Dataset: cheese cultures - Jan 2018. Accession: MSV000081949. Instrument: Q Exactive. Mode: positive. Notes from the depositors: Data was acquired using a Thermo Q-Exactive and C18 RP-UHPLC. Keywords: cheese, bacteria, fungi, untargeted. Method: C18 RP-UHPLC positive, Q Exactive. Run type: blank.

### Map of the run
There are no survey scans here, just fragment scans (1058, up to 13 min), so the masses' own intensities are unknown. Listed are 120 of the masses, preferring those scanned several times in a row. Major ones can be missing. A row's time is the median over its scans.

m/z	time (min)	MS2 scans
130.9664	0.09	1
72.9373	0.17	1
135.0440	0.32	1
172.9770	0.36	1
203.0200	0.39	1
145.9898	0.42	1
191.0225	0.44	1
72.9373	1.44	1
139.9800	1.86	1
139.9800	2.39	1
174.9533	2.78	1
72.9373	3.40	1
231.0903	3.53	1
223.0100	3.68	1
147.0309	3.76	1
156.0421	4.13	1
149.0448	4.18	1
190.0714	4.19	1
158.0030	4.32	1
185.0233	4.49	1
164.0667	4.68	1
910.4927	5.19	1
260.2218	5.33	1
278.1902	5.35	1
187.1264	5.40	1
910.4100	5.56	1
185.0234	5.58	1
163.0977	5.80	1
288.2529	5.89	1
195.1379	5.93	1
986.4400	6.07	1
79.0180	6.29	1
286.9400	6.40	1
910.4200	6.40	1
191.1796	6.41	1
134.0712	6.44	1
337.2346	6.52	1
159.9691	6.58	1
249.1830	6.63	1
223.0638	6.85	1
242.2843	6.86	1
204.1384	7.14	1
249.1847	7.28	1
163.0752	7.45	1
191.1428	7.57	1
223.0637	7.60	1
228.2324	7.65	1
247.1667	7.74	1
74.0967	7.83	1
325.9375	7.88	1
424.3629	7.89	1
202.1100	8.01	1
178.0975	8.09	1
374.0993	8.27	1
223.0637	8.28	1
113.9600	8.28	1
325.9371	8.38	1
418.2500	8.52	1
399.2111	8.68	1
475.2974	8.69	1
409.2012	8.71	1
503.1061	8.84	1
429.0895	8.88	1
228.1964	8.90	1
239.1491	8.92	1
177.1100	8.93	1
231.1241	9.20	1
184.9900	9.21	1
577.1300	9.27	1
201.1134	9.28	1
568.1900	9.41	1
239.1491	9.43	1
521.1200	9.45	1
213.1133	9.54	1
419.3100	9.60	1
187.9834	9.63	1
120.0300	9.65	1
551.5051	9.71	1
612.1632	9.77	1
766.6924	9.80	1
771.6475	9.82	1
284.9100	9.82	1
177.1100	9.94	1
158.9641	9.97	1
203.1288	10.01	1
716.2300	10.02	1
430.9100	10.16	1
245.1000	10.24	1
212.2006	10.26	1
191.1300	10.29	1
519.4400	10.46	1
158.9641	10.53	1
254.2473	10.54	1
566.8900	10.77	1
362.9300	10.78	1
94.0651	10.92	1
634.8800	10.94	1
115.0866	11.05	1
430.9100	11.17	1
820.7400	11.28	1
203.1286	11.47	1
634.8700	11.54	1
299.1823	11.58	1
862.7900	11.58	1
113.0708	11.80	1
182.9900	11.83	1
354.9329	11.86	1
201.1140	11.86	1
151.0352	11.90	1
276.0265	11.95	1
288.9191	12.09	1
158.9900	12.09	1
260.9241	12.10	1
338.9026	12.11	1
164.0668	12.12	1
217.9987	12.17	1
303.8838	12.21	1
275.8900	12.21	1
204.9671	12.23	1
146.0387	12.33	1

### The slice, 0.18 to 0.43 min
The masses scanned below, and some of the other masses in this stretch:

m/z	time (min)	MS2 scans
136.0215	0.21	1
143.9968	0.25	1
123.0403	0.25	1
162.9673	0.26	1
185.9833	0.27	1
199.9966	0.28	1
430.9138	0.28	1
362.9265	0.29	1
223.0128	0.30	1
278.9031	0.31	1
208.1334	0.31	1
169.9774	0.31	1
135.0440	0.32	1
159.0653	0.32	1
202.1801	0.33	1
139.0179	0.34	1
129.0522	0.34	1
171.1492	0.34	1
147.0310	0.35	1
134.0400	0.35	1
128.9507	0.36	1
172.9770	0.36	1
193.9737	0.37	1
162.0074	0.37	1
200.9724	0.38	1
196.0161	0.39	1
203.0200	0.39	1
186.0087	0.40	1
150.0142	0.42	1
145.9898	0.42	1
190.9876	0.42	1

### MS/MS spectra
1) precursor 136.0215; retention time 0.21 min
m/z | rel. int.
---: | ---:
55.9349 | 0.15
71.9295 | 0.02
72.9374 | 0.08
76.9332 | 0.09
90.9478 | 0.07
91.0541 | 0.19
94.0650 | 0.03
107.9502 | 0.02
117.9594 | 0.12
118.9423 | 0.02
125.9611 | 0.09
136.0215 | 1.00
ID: Likely inorganic or metal-containing ion. Confidence 0.80.

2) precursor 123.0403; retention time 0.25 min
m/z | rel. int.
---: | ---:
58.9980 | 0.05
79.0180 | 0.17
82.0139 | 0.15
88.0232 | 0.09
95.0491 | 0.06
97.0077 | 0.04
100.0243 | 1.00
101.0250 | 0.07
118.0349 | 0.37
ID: Probably not a sample metabolite as such: magnesium adduct ion, MgC4H7N2O+. Confidence 0.92.

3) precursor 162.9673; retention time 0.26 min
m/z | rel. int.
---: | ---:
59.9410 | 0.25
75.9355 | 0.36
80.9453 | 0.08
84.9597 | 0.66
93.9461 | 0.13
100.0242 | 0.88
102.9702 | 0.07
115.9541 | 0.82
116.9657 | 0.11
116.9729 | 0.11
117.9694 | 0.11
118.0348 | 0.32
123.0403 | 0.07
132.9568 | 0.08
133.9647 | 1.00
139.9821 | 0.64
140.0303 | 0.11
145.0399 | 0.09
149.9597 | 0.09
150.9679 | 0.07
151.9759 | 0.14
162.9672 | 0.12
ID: Likely inorganic or metal-containing ion. Confidence 0.80.

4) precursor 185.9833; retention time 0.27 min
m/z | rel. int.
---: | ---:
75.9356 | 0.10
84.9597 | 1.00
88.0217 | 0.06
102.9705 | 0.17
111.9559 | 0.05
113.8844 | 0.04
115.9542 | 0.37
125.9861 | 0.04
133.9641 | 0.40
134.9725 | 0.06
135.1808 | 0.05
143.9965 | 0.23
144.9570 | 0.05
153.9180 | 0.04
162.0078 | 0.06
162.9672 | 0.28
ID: Likely inorganic or metal-containing ion. Confidence 0.80.

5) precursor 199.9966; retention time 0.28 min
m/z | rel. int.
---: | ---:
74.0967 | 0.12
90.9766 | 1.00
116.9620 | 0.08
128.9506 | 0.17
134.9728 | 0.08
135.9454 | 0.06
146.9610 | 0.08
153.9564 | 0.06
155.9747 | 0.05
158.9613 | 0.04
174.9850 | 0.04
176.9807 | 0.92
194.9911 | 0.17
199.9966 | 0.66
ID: Likely inorganic or metal-containing ion. Confidence 0.80.

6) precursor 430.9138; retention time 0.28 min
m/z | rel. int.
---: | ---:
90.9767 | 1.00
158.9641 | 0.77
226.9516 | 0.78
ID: Likely salt cluster ion. Confidence 0.84.

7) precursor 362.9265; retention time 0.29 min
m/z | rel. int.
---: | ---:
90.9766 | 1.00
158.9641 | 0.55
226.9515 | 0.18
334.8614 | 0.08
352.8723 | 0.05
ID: Likely salt cluster ion. Confidence 0.80.

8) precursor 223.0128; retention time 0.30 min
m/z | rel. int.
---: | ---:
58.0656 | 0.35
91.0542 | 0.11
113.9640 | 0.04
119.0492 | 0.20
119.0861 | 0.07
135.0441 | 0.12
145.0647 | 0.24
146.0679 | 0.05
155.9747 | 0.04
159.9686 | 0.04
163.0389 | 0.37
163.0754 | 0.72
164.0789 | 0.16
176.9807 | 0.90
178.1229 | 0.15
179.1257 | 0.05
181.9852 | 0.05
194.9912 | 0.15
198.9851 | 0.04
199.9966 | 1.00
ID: Likely inorganic or metal-containing ion. This scan alone may not settle the call. Confidence 0.78.

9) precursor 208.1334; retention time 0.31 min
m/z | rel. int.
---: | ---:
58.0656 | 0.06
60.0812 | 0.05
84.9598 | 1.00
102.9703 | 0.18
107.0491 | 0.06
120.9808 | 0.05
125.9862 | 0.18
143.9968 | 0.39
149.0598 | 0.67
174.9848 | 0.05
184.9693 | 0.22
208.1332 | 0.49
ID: Best ion formula, uncertain: C12H18NO2+. Some main peaks are unassigned, so the spectrum may be mixed.

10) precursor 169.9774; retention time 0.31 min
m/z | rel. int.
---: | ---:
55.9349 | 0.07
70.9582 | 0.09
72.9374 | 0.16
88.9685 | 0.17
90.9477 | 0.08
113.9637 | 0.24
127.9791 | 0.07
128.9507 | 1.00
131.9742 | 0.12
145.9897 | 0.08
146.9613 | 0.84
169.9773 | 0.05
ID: Likely inorganic or metal-containing ion. Confidence 0.80.

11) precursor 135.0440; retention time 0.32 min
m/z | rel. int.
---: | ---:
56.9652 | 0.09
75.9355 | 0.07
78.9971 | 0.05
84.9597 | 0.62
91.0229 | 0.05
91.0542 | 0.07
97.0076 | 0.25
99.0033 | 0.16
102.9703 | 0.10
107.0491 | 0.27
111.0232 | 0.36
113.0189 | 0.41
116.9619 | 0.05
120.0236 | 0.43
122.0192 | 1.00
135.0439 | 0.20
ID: Best ion formula, uncertain: C8H7O2+. This scan alone may not settle the call. Some main peaks are unassigned, so the spectrum may be mixed.

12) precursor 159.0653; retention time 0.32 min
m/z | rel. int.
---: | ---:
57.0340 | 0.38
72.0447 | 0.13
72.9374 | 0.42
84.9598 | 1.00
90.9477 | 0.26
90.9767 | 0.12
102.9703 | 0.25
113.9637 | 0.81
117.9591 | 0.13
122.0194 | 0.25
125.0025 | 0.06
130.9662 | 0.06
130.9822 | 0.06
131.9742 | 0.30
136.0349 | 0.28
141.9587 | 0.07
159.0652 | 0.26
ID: Best ion formula, uncertain: C7H11O4+. This spectrum alone may not be enough to confirm it. Some main peaks are unassigned, so the spectrum may be mixed.

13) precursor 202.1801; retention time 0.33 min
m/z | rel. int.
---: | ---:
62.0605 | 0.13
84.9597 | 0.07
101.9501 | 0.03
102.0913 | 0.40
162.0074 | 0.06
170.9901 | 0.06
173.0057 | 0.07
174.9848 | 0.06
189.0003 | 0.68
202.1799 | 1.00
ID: Composition C11H24NO2+; not identified further.

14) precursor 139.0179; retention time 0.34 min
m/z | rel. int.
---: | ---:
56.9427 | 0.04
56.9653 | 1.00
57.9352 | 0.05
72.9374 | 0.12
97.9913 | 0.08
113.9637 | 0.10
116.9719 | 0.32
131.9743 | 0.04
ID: Likely inorganic or metal-containing ion. Confidence 0.80.

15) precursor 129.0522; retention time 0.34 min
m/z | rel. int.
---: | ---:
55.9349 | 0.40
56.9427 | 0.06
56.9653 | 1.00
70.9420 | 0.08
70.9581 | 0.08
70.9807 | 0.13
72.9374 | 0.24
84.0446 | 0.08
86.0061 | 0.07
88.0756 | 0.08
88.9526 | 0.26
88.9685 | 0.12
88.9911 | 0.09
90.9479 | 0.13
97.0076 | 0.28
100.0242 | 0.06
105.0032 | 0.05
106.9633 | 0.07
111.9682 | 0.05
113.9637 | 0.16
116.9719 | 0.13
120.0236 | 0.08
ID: Best ion formula, uncertain: C4H10NaO3+. This spectrum alone may not be enough to confirm it. Some main peaks are unassigned, so the spectrum may be mixed.

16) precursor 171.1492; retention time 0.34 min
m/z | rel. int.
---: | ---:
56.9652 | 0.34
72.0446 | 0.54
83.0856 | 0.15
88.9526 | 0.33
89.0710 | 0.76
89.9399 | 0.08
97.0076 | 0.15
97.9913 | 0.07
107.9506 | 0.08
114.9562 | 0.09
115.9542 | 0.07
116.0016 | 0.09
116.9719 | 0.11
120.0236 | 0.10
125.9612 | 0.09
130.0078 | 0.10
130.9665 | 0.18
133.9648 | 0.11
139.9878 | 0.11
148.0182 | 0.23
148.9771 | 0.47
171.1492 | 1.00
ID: Likely formula C9H18N2O ([M+H]+, ion C9H19N2O+).

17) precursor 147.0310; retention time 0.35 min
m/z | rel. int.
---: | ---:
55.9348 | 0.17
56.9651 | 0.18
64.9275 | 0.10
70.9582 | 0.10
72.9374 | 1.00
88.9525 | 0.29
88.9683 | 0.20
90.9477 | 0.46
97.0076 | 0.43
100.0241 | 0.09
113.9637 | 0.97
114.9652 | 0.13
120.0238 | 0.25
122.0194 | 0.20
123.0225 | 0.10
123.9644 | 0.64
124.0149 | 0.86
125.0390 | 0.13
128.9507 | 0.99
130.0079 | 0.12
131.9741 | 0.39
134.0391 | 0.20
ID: Likely inorganic or metal-containing ion. Confidence 0.80.

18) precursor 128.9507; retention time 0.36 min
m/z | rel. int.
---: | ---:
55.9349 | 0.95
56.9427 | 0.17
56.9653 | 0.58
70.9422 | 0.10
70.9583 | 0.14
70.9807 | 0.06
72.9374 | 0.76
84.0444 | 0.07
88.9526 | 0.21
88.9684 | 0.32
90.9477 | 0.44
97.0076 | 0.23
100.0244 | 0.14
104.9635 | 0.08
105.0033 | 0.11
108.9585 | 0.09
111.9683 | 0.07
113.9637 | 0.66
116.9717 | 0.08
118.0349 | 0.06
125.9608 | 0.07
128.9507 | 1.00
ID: Likely inorganic or metal-containing ion. Confidence 0.80.

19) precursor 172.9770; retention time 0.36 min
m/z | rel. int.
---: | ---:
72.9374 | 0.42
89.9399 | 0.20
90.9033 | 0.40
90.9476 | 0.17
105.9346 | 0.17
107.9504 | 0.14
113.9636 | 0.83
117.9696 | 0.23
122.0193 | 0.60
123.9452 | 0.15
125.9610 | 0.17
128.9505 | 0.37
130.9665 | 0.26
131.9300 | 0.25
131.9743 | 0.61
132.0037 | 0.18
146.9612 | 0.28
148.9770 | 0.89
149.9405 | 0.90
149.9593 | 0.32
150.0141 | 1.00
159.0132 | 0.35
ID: Likely inorganic or metal-containing ion. Confidence 0.80.

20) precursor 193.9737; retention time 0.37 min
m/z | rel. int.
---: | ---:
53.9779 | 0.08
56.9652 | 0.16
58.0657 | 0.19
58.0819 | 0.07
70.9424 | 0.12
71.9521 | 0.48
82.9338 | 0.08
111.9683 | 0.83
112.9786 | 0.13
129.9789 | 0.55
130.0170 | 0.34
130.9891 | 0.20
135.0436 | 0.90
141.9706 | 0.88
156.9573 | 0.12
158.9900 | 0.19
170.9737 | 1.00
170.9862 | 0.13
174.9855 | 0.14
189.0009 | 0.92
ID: Likely inorganic or metal-containing ion. Confidence 0.65.

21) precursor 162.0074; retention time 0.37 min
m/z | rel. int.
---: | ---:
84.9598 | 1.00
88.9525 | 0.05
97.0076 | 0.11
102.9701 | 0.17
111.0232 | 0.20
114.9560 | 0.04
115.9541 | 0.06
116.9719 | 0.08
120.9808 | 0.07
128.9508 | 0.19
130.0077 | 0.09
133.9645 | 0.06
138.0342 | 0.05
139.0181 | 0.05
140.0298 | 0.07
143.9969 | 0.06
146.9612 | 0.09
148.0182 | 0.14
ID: Likely inorganic or metal-containing ion. Confidence 0.80.

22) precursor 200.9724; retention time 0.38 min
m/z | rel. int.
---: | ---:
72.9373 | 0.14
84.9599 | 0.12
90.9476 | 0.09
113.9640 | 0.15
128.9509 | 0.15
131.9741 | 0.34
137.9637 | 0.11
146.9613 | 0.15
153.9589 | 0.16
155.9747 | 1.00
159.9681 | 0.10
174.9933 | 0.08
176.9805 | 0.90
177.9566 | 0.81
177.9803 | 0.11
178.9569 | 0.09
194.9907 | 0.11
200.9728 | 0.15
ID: Likely inorganic or metal-containing ion. Confidence 0.80.

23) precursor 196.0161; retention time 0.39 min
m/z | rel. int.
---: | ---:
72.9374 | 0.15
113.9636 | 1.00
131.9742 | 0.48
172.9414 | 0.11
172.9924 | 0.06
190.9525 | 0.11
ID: Likely inorganic or metal-containing ion. Confidence 0.80.

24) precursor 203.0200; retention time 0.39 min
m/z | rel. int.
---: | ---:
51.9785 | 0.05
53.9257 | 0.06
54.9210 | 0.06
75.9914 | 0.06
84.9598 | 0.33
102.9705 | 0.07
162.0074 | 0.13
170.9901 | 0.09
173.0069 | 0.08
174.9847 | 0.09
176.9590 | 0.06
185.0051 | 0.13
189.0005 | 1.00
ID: Probably not a sample metabolite as such: calcium adduct ion, CaC10H11S+. Confidence 0.84.

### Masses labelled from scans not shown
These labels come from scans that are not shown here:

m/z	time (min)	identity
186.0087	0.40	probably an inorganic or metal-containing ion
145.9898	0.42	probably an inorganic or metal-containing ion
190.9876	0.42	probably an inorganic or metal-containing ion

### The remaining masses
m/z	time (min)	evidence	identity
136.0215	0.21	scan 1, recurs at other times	probably an inorganic or metal-containing ion (perhaps background, or a peak's tail)
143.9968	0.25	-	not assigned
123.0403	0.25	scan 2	probably a magnesium adduct ion
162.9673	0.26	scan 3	probably an inorganic or metal-containing ion
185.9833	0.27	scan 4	probably an inorganic or metal-containing ion
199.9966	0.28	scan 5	probably an inorganic or metal-containing ion
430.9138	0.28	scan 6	probably a salt cluster ion
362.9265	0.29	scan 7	probably a salt cluster ion
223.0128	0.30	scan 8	probably an inorganic or metal-containing ion
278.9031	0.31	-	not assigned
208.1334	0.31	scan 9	tentatively C12H18NO2+ (the spectrum may be mixed)
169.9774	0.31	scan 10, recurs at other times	probably an inorganic or metal-containing ion (perhaps background, or a peak's tail)
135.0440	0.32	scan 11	tentatively C8H7O2+ (the spectrum may be mixed)
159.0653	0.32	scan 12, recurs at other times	tentatively C7H11O4+ (the spectrum may be mixed) (perhaps background, or a peak's tail)
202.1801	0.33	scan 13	probably C11H24NO2+
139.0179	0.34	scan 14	probably an inorganic or metal-containing ion
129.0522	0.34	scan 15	tentatively C4H10NaO3+ (the spectrum may be mixed)
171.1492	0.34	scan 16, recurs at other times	probably C9H18N2O [M+H]+ (perhaps background, or a peak's tail)
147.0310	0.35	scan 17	probably an inorganic or metal-containing ion
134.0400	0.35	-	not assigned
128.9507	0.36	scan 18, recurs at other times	probably an inorganic or metal-containing ion (perhaps background, or a peak's tail)
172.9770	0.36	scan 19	probably an inorganic or metal-containing ion
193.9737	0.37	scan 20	probably an inorganic or metal-containing ion
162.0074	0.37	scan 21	probably an inorganic or metal-containing ion
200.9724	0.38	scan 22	probably an inorganic or metal-containing ion
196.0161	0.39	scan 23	probably an inorganic or metal-containing ion
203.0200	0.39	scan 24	probably a calcium adduct ion
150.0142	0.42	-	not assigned